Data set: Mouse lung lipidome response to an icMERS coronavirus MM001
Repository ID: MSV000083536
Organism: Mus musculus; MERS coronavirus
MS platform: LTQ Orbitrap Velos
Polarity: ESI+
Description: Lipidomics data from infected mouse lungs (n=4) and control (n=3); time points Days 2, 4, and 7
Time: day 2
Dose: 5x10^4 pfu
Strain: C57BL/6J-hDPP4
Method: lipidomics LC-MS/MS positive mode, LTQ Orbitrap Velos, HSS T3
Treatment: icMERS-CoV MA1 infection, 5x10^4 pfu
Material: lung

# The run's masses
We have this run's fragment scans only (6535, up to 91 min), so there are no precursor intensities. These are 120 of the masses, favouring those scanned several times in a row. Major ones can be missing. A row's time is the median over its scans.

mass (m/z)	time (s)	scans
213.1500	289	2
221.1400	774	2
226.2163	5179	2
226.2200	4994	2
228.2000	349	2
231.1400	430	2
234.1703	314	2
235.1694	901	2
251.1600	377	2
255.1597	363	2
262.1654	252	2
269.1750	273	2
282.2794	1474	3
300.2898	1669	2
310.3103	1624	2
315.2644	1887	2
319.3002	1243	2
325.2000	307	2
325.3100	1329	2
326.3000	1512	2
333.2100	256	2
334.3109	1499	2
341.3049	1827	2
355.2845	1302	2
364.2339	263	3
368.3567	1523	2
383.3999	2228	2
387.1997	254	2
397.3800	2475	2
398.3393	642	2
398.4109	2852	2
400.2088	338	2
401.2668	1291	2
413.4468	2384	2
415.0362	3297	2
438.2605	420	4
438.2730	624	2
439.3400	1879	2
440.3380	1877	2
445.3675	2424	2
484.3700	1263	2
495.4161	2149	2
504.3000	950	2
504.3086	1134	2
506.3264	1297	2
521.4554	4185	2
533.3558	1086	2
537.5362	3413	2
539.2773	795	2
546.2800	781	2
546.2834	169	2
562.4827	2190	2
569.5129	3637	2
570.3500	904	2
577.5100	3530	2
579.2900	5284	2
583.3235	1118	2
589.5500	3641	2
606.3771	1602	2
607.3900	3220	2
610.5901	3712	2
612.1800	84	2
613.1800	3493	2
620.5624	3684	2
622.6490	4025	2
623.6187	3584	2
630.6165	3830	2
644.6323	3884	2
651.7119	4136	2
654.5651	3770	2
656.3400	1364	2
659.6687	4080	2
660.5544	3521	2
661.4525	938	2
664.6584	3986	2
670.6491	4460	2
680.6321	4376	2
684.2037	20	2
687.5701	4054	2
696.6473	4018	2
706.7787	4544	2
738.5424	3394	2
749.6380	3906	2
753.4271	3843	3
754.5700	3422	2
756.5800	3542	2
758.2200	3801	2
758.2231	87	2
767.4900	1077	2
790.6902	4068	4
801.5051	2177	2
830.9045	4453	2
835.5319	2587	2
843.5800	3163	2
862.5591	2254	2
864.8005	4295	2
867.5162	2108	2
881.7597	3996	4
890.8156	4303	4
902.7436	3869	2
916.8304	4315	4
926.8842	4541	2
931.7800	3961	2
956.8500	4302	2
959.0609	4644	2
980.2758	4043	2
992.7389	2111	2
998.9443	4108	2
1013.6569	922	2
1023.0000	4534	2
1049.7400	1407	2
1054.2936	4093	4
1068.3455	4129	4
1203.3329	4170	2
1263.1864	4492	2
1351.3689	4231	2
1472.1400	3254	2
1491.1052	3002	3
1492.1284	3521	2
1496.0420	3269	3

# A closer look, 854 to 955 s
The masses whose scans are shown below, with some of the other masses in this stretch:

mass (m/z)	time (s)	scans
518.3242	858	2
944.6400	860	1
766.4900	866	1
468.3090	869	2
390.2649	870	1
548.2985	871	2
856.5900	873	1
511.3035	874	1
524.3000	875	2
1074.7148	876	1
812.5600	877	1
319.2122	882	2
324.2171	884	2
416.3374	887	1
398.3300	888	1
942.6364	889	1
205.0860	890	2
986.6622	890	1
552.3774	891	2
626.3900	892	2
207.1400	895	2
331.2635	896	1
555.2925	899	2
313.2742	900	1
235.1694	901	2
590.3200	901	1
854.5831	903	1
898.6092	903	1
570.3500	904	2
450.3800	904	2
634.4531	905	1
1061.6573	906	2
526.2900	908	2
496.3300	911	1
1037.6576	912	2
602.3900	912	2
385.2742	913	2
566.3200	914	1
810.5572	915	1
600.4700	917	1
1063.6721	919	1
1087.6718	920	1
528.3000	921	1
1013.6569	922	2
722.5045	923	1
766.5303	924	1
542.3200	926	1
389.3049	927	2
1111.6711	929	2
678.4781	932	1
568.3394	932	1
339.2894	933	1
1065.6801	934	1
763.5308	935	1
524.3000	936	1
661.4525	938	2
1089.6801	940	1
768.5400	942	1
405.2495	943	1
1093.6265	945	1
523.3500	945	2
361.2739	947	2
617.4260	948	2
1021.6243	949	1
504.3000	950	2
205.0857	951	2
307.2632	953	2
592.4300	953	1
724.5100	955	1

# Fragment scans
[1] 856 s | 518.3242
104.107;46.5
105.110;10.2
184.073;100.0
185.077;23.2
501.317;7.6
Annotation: Lipid: LPC 18:3 (C26H48NO7P, [M+H]+).
Peak formulas, by exact mass:
- 104.107: C5H14NO+
- 184.073: C5H15NO4P+

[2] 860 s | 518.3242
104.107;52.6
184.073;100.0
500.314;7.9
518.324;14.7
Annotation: Lipid: LPC 18:3 (C26H48NO7P, [M+H]+).
Peak formulas, by exact mass:
- 104.107: C5H14NO+
- 184.073: C5H15NO4P+
- 500.314: C26H47NO6P+ (H2O lost)
- 518.324: precursor

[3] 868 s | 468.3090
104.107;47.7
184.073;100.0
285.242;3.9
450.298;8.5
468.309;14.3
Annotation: [M+H]+ of LPC 14:0, C22H46NO7P (rule-based lipid annotation). The spectrum gives chain length, not branching or attachment site.
Peak formulas, by exact mass:
- 104.107: C5H14NO+
- 184.073: C5H15NO4P+
- 450.298: C22H45NO6P+ (H2O lost)
- 468.309: precursor

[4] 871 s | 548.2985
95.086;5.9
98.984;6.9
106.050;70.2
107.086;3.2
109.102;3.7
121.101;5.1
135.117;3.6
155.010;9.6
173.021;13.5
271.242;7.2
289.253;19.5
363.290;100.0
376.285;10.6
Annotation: Ion C26H47NO9P+, likely [M+H]+ of C26H46NO9P; structure open. Estimated probability 0.99. Class: Glycerophospholipids.
Peak formulas, by exact mass:
- 95.086: C7H11+
- 98.984: H4O4P+
- 106.050: C3H8NO3+
- 121.101: C9H13+
- 155.010: C3H8O5P+
- 173.021: C3H10O6P+
- 271.242: C20H31+
- 289.253: C20H33O+
- 363.290: C23H39O3+
- 376.285: C23H38NO3+

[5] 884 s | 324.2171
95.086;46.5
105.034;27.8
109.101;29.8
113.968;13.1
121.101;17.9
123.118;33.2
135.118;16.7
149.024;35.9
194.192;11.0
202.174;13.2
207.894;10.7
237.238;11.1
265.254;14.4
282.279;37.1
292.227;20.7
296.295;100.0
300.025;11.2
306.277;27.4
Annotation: Tentative composition C18H30NO4+.

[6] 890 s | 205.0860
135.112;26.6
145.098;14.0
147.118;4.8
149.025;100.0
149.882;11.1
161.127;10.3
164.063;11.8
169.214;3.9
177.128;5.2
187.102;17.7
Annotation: Tentative composition C12H13O3+. A better scan would help confirm this. Estimated probability 0.70.
Peak formulas, by exact mass:
- 149.025: C8H5O3+ (C4H8 lost)

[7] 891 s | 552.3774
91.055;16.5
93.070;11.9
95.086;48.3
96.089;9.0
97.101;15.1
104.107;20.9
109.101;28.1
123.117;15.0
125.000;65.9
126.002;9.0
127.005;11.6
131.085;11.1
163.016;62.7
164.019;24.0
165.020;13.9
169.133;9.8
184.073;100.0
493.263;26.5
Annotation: Low-mass fragments fit 123.117 C9H15+, 109.101 C8H13+, 104.107 C5H14NO+, 97.101 C7H13+, 95.086 C7H11+, 93.070 C7H9+, 91.055 C7H7+. Possible markers: 104.107 (choline), 91.055 (benzyl or tropylium).

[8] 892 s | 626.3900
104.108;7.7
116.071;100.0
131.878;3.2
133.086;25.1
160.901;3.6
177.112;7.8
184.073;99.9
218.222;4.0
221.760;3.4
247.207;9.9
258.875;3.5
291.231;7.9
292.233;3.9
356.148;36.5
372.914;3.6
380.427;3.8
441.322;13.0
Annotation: Tentative formulas, best first: C33H56NO10+ 0.24. Low-mass fragments fit 116.071 C5H10NO2+, 104.108 C5H14NO+.

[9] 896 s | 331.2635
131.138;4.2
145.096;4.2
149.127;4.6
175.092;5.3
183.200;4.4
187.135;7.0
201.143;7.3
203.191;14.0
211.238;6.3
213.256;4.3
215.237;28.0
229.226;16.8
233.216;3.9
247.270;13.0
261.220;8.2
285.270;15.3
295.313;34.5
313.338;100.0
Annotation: Tentative composition C22H35O2+. A better scan would help confirm this. Some main peaks are unassigned, so the spectrum may be mixed.

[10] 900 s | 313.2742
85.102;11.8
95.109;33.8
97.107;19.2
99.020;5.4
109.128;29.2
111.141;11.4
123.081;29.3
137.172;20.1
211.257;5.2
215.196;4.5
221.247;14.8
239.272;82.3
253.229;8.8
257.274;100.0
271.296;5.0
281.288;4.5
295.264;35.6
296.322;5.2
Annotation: Tentative composition C19H37O3+.

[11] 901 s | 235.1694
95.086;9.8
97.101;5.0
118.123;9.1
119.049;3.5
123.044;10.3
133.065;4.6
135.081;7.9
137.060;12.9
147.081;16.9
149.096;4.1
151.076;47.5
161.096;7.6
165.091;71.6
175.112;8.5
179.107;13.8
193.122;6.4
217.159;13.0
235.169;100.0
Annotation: Ion C15H23O2+, likely [M+H]+ of C15H22O2; structure open. Estimated probability 0.97. Class: Organooxygen compounds.
Peak formulas, by exact mass:
- 95.086: C7H11+
- 97.101: C7H13+
- 119.049: C8H7O+
- 123.044: C7H7O2+
- 133.065: C9H9O+
- 135.081: C9H11O+
- 137.060: C8H9O2+ (C7H14 lost)
- 147.081: C10H11O+ (C5H12O lost)
- 149.096: C10H13O+ (C5H10O lost)
- 151.076: C9H11O2+ (C6H12 lost)
- 161.096: C11H13O+ (C4H10O lost)
- 165.091: C10H13O2+ (C5H10 lost)
- 175.112: C12H15O+ (C3H8O lost)
- 179.107: C11H15O2+ (C4H8 lost)
- 193.122: C12H17O2+ (C3H6 lost)
- 217.159: C15H21O+ (H2O lost)
- 235.169: precursor

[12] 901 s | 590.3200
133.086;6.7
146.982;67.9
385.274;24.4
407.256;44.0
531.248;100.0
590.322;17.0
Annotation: Likely the lipid LPC 22:6 (C30H50NO7P, [M+Na]+). Estimated probability 0.76.
Peak formulas, by exact mass:
- 146.982: C2H5NaO4P+
- 531.248: C27H41NaO7P+ (C3H9N lost)
- 590.322: precursor

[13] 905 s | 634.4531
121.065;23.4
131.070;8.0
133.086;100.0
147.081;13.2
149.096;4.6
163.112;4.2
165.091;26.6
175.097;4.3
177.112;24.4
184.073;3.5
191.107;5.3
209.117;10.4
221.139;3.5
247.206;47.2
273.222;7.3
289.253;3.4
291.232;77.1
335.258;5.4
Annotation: [M+NH4]+ of C33H60O10: Nonoxynol-9, CCCCCCCCCc1ccc(OCCOCCOCCOCCOCCOCCOCCOCCOCCO)cc1, or an isomer much like it. Estimated probability 0.97. Class: Phenol ethers.
Possible structures for C33H60O10 [M+NH4]+ (probability):
- Nonoxynol-9, CCCCCCCCCc1ccc(OCCOCCOCCOCCOCCOCCOCCOCCOCCO)cc1: 26%
- CCC(C)CCC(CC)c1ccc(OCCOCCOCCOCCOCCOCCOCCOCCOCCO)cc1: 7%
- CCC(C)CC(C)(CC)c1ccc(OCCOCCOCCOCCOCCOCCOCCOCCOCCO)cc1: 6%
- CCCCCCC(C)(C)c1ccc(OCCOCCOCCOCCOCCOCCOCCOCCOCCO)cc1: 5%
- none of these: 56%
Peak formulas, by exact mass:
- 121.065: C8H9O+
- 131.070: C6H11O3+
- 133.086: C6H13O3+
- 147.081: C10H11O+
- 149.096: C10H13O+
- 163.112: C11H15O+
- 165.091: C10H13O2+
- 175.097: C8H15O4+
- 177.112: C8H17O4+
- 191.107: C12H15O2+
- 209.117: C12H17O3+
- 247.206: C17H27O+
- 273.222: C19H29O+
- 291.232: C19H31O2+
- 335.258: C21H35O3+

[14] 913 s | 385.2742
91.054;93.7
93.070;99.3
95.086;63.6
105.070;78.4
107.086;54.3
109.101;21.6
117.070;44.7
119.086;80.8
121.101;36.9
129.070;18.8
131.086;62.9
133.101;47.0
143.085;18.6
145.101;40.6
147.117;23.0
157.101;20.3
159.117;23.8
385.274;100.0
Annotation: The ion is C25H37O3+. Estimated probability 1.00.
Peak formulas, by exact mass:
- 91.054: C7H7+
- 93.070: C7H9+
- 95.086: C7H11+
- 105.070: C8H9+
- 107.086: C8H11+
- 109.101: C8H13+
- 117.070: C9H9+
- 119.086: C9H11+
- 121.101: C9H13+
- 129.070: C10H9+
- 131.086: C10H11+
- 133.101: C10H13+
- 143.085: C11H11+
- 145.101: C11H13+
- 147.117: C11H15+
- 157.101: C12H13+
- 159.117: C12H15+
- 385.274: precursor

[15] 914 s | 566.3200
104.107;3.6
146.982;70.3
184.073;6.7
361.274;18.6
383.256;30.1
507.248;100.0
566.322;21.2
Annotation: Ion C28H50NNaO7P+, likely [M+Na]+ of C28H50NO7P; structure open. Estimated probability 0.93. Class: Glycerophospholipids.
Peak formulas, by exact mass:
- 146.982: C2H5NaO4P+
- 507.248: C25H41NaO7P+ (C3H9N lost)
- 566.322: precursor

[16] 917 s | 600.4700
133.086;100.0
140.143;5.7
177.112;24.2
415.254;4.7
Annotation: [M+NH4]+ of C30H62O10: Polidocanol, CCCCCCCCCCCCOCCOCCOCCOCCOCCOCCOCCOCCOCCO, or an isomer much like it. Estimated probability 0.95. Class: Organooxygen compounds.
Possible structures for C30H62O10 [M+NH4]+ (probability):
- Polidocanol, CCCCCCCCCCCCOCCOCCOCCOCCOCCOCCOCCOCCOCCO: 44%
- none of these: 56%
Peak formulas, by exact mass:
- 133.086: C6H13O3+
- 177.112: C8H17O4+
- 415.254: C18H39O10+

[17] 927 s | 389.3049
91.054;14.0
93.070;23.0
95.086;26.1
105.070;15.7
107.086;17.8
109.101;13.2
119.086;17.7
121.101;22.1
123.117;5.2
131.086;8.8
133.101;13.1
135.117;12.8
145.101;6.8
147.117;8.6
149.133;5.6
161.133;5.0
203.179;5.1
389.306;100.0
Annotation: The ion is C25H41O3+. Estimated probability 1.00.
Peak formulas, by exact mass:
- 91.054: C7H7+
- 93.070: C7H9+
- 95.086: C7H11+
- 105.070: C8H9+
- 107.086: C8H11+
- 109.101: C8H13+
- 119.086: C9H11+
- 121.101: C9H13+
- 123.117: C9H15+
- 131.086: C10H11+
- 133.101: C10H13+
- 135.117: C10H15+
- 145.101: C11H13+
- 147.117: C11H15+
- 149.133: C11H17+
- 161.133: C12H17+
- 203.179: C15H23+
- 389.306: precursor

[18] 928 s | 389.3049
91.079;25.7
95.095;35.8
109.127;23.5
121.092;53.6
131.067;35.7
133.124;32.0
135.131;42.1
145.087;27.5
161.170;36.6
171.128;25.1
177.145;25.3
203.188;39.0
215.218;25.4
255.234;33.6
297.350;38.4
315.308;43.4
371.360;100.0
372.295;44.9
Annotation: The ion is C25H41O3+. A better scan would help confirm this. Some main peaks are unassigned, so the spectrum may be mixed.

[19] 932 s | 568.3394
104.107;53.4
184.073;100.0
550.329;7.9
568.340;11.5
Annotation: Lipid: LPC 22:6 (C30H50NO7P, [M+H]+). The chain is known only by its carbons and double bonds.
Peak formulas, by exact mass:
- 104.107: C5H14NO+
- 184.073: C5H15NO4P+
- 550.329: C30H49NO6P+ (H2O lost)
- 568.340: precursor

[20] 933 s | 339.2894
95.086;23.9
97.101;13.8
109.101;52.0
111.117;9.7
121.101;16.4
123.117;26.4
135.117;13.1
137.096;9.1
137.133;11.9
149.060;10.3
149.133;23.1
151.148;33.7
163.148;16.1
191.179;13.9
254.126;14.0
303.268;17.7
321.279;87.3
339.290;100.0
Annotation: The ion is C21H39O3+. Estimated probability 0.99.
Peak formulas, by exact mass:
- 95.086: C7H11+
- 97.101: C7H13+
- 109.101: C8H13+
- 111.117: C8H15+
- 121.101: C9H13+
- 123.117: C9H15+
- 135.117: C10H15+
- 137.096: C9H13O+
- 137.133: C10H17+
- 149.133: C11H17+
- 151.148: C11H19+
- 163.148: C12H19+
- 191.179: C14H23+
- 303.268: C21H35O+ (2 H2O lost)
- 321.279: C21H37O2+ (H2O lost)
- 339.290: precursor

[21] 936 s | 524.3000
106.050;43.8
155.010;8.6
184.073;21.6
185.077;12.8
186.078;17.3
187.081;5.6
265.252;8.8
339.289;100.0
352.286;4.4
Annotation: Ion C24H47NO9P+, likely [M+H]+ of C24H46NO9P; structure open. Estimated probability 0.96. Class: Glycerophospholipids.
Peak formulas, by exact mass:
- 106.050: C3H8NO3+
- 155.010: C3H8O5P+
- 184.073: C5H15NO4P+
- 186.078: C8H12NO4+
- 265.252: C18H33O+
- 339.289: C21H39O3+
- 352.286: C21H38NO3+

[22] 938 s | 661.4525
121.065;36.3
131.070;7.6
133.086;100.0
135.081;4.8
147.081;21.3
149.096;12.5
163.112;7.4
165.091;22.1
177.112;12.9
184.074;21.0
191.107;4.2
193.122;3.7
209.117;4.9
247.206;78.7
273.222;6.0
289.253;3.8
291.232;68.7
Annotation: [M+H]+ of C35H64O11; a weak lead is CCCCCCCCCc1ccc(OCCOCCOCCOCCOCCOCCOCCOCCOCCOCCO)cc1 or something close to it. Estimated probability 0.52.
Possible structures for C35H64O11 [M+H]+ (probability):
- CCCCCCCCCc1ccc(OCCOCCOCCOCCOCCOCCOCCOCCOCCOCCO)cc1: 41%
- CCCCCCCCCc1ccccc1OCCOCCOCCOCCOCCOCCOCCOCCOCCOCCO: 4%
- none of these: 55%
Peak formulas, by exact mass:
- 121.065: C8H9O+
- 131.070: C6H11O3+
- 133.086: C6H13O3+
- 135.081: C9H11O+
- 147.081: C10H11O+
- 149.096: C10H13O+
- 163.112: C11H15O+
- 165.091: C10H13O2+
- 177.112: C8H17O4+
- 191.107: C12H15O2+
- 209.117: C12H17O3+
- 247.206: C17H27O+
- 273.222: C19H29O+
- 291.232: C19H31O2+

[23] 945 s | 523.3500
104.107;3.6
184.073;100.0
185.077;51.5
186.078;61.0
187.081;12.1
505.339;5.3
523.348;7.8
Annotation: Tentative formulas, best first: C30H48N2NaO4+ 0.09.

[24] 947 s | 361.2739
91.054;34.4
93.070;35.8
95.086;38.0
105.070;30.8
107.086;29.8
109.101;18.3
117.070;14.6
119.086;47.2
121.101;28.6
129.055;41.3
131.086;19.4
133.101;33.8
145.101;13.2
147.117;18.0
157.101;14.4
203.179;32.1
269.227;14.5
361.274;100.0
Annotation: The ion is C23H37O3+. Estimated probability 1.00.
Peak formulas, by exact mass:
- 91.054: C7H7+
- 93.070: C7H9+
- 95.086: C7H11+
- 105.070: C8H9+
- 107.086: C8H11+
- 109.101: C8H13+
- 117.070: C9H9+
- 119.086: C9H11+
- 121.101: C9H13+
- 129.055: C6H9O3+
- 131.086: C10H11+
- 133.101: C10H13+
- 145.101: C11H13+
- 147.117: C11H15+
- 157.101: C12H13+
- 203.179: C15H23+
- 269.227: C20H29+ (C3H8O3 lost)
- 361.274: precursor

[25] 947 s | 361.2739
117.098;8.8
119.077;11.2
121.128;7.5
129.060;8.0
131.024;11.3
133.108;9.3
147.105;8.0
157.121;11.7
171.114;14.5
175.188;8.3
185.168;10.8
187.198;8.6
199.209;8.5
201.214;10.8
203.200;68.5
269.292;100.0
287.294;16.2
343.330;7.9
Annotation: Tentative composition C23H37O3+. Some main peaks are unassigned, so the spectrum may be mixed.

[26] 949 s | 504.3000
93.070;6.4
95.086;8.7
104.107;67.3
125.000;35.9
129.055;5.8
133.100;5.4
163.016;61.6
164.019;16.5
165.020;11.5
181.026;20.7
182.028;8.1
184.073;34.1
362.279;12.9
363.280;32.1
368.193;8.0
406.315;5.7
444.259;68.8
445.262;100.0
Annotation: Neutral losses: C2H8NO4P to 363.280. Low-mass fragments fit 104.107 C5H14NO+, 95.086 C7H11+, 93.070 C7H9+. Possible markers: 104.107 (choline).

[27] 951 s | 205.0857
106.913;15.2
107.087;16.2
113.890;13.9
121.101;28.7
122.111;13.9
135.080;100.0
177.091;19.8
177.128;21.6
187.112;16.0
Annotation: Tentative composition C12H13O3+. Estimated probability 0.89.
Peak formulas, by exact mass:
- 107.087: C8H11+ (C4H2O3 lost)
- 121.101: C9H13+ (C3O3 lost)
- 135.080: C9H11O+ (C3H2O2 lost)
- 177.091: C11H13O2+ (CO lost)

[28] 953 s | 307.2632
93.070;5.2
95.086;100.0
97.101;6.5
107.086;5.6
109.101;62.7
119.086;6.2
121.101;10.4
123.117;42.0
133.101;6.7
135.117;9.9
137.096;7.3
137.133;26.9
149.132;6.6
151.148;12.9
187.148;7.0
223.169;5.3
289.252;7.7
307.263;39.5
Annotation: The ion is C20H35O2+. Estimated probability 1.00.
Peak formulas, by exact mass:
- 93.070: C7H9+
- 95.086: C7H11+
- 97.101: C7H13+
- 107.086: C8H11+
- 109.101: C8H13+
- 119.086: C9H11+
- 121.101: C9H13+
- 123.117: C9H15+
- 133.101: C10H13+
- 135.117: C10H15+
- 137.096: C9H13O+
- 137.133: C10H17+
- 149.132: C11H17+
- 151.148: C11H19+
- 223.169: C14H23O2+ (C6H12 lost)
- 289.252: C20H33O+ (H2O lost)
- 307.263: precursor

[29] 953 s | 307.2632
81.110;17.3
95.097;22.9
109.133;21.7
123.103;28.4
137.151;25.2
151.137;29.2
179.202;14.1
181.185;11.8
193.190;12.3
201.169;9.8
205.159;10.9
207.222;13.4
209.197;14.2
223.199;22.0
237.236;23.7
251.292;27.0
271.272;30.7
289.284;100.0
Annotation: The ion is C20H35O2+. A better scan would help confirm this. Some main peaks are unassigned, so the spectrum may be mixed.

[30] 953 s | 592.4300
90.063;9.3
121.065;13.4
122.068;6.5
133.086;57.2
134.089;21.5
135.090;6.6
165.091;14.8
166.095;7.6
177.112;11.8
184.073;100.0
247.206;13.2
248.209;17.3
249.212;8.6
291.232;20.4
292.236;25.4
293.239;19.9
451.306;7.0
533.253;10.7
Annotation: lysophosphatidylcholine; LPC 23:1; C31H62NO7P; [M+H]+. Double-bond position and branching are not determined.
Peak formulas, by exact mass:
- 121.065: C8H9O+
- 165.091: C10H13O2+
- 184.073: C5H15NO4P+
- 247.206: C17H27O+
- 291.232: C19H31O2+

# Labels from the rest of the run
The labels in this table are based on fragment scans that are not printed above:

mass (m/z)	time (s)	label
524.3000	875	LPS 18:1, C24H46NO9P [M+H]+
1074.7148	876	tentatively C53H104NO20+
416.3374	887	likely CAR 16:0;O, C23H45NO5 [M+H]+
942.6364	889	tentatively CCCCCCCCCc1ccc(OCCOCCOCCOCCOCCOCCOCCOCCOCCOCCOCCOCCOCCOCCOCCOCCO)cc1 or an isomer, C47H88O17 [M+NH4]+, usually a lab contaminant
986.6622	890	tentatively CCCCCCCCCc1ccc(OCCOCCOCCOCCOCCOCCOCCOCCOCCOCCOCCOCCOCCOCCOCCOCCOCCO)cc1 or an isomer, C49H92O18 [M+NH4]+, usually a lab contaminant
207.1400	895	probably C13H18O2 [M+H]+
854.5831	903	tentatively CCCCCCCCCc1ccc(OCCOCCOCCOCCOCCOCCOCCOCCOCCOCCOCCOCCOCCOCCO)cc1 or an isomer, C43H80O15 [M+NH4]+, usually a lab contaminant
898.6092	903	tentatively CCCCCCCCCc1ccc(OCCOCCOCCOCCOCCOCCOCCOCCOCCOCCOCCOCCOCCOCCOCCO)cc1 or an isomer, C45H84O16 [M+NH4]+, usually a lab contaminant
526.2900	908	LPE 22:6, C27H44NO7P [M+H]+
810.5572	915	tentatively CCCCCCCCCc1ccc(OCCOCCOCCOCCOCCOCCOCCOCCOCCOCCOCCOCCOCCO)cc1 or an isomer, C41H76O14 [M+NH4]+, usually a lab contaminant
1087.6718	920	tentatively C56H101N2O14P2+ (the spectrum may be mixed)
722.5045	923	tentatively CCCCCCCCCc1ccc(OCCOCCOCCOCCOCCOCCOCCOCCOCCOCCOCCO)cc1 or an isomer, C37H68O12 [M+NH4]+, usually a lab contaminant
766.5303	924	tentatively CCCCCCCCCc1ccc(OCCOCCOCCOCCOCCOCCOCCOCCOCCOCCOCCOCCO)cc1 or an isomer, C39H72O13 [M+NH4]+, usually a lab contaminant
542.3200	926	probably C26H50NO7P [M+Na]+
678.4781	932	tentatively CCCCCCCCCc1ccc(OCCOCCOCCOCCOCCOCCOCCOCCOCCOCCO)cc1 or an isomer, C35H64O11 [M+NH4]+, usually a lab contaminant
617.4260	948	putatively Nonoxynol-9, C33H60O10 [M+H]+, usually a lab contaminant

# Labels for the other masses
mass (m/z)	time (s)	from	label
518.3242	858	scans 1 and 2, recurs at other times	LPC 18:3, C26H48NO7P [M+H]+ (perhaps background, or a peak's tail)
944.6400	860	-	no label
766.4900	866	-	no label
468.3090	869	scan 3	LPC 14:0, C22H46NO7P [M+H]+
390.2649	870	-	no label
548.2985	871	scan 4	probably C26H46NO9P [M+H]+
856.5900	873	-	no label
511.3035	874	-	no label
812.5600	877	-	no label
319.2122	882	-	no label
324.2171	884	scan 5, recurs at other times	tentatively C18H30NO4+ (perhaps background, or a peak's tail)
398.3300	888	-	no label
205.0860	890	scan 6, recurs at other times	tentatively C12H13O3+ (perhaps background, or a peak's tail)
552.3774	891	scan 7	no label
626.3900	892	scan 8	no label
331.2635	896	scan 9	tentatively C22H35O2+ (the spectrum may be mixed)
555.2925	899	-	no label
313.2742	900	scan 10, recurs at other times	tentatively C19H37O3+ (perhaps background, or a peak's tail)
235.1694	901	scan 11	probably C15H22O2 [M+H]+
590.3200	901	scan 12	likely LPC 22:6, C30H50NO7P [M+Na]+
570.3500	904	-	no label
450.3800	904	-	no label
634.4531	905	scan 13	Nonoxynol-9 or an isomer, C33H60O10 [M+NH4]+, usually a lab contaminant
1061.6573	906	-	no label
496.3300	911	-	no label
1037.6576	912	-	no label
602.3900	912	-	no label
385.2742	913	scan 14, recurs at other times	C25H37O3+ (perhaps background, or a peak's tail)
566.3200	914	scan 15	probably C28H50NO7P [M+Na]+
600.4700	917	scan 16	Polidocanol or an isomer, C30H62O10 [M+NH4]+, usually a lab contaminant
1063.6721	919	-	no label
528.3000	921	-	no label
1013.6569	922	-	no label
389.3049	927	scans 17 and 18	C25H41O3+
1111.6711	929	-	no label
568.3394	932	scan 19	LPC 22:6, C30H50NO7P [M+H]+
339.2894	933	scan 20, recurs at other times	C21H39O3+ (perhaps background, or a peak's tail)
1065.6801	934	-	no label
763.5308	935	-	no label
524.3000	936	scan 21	probably C24H46NO9P [M+H]+
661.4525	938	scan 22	tentatively CCCCCCCCCc1ccc(OCCOCCOCCOCCOCCOCCOCCOCCOCCOCCO)cc1 or an isomer, C35H64O11 [M+H]+, usually a lab contaminant
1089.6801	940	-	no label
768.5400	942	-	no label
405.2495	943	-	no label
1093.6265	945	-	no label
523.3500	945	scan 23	no label
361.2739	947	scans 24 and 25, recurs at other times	C23H37O3+ (perhaps background, or a peak's tail)
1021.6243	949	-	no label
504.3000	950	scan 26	no label
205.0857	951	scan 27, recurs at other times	tentatively C12H13O3+ (perhaps background, or a peak's tail)
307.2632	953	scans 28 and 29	C20H35O2+
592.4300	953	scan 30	LPC 23:1, C31H62NO7P [M+H]+
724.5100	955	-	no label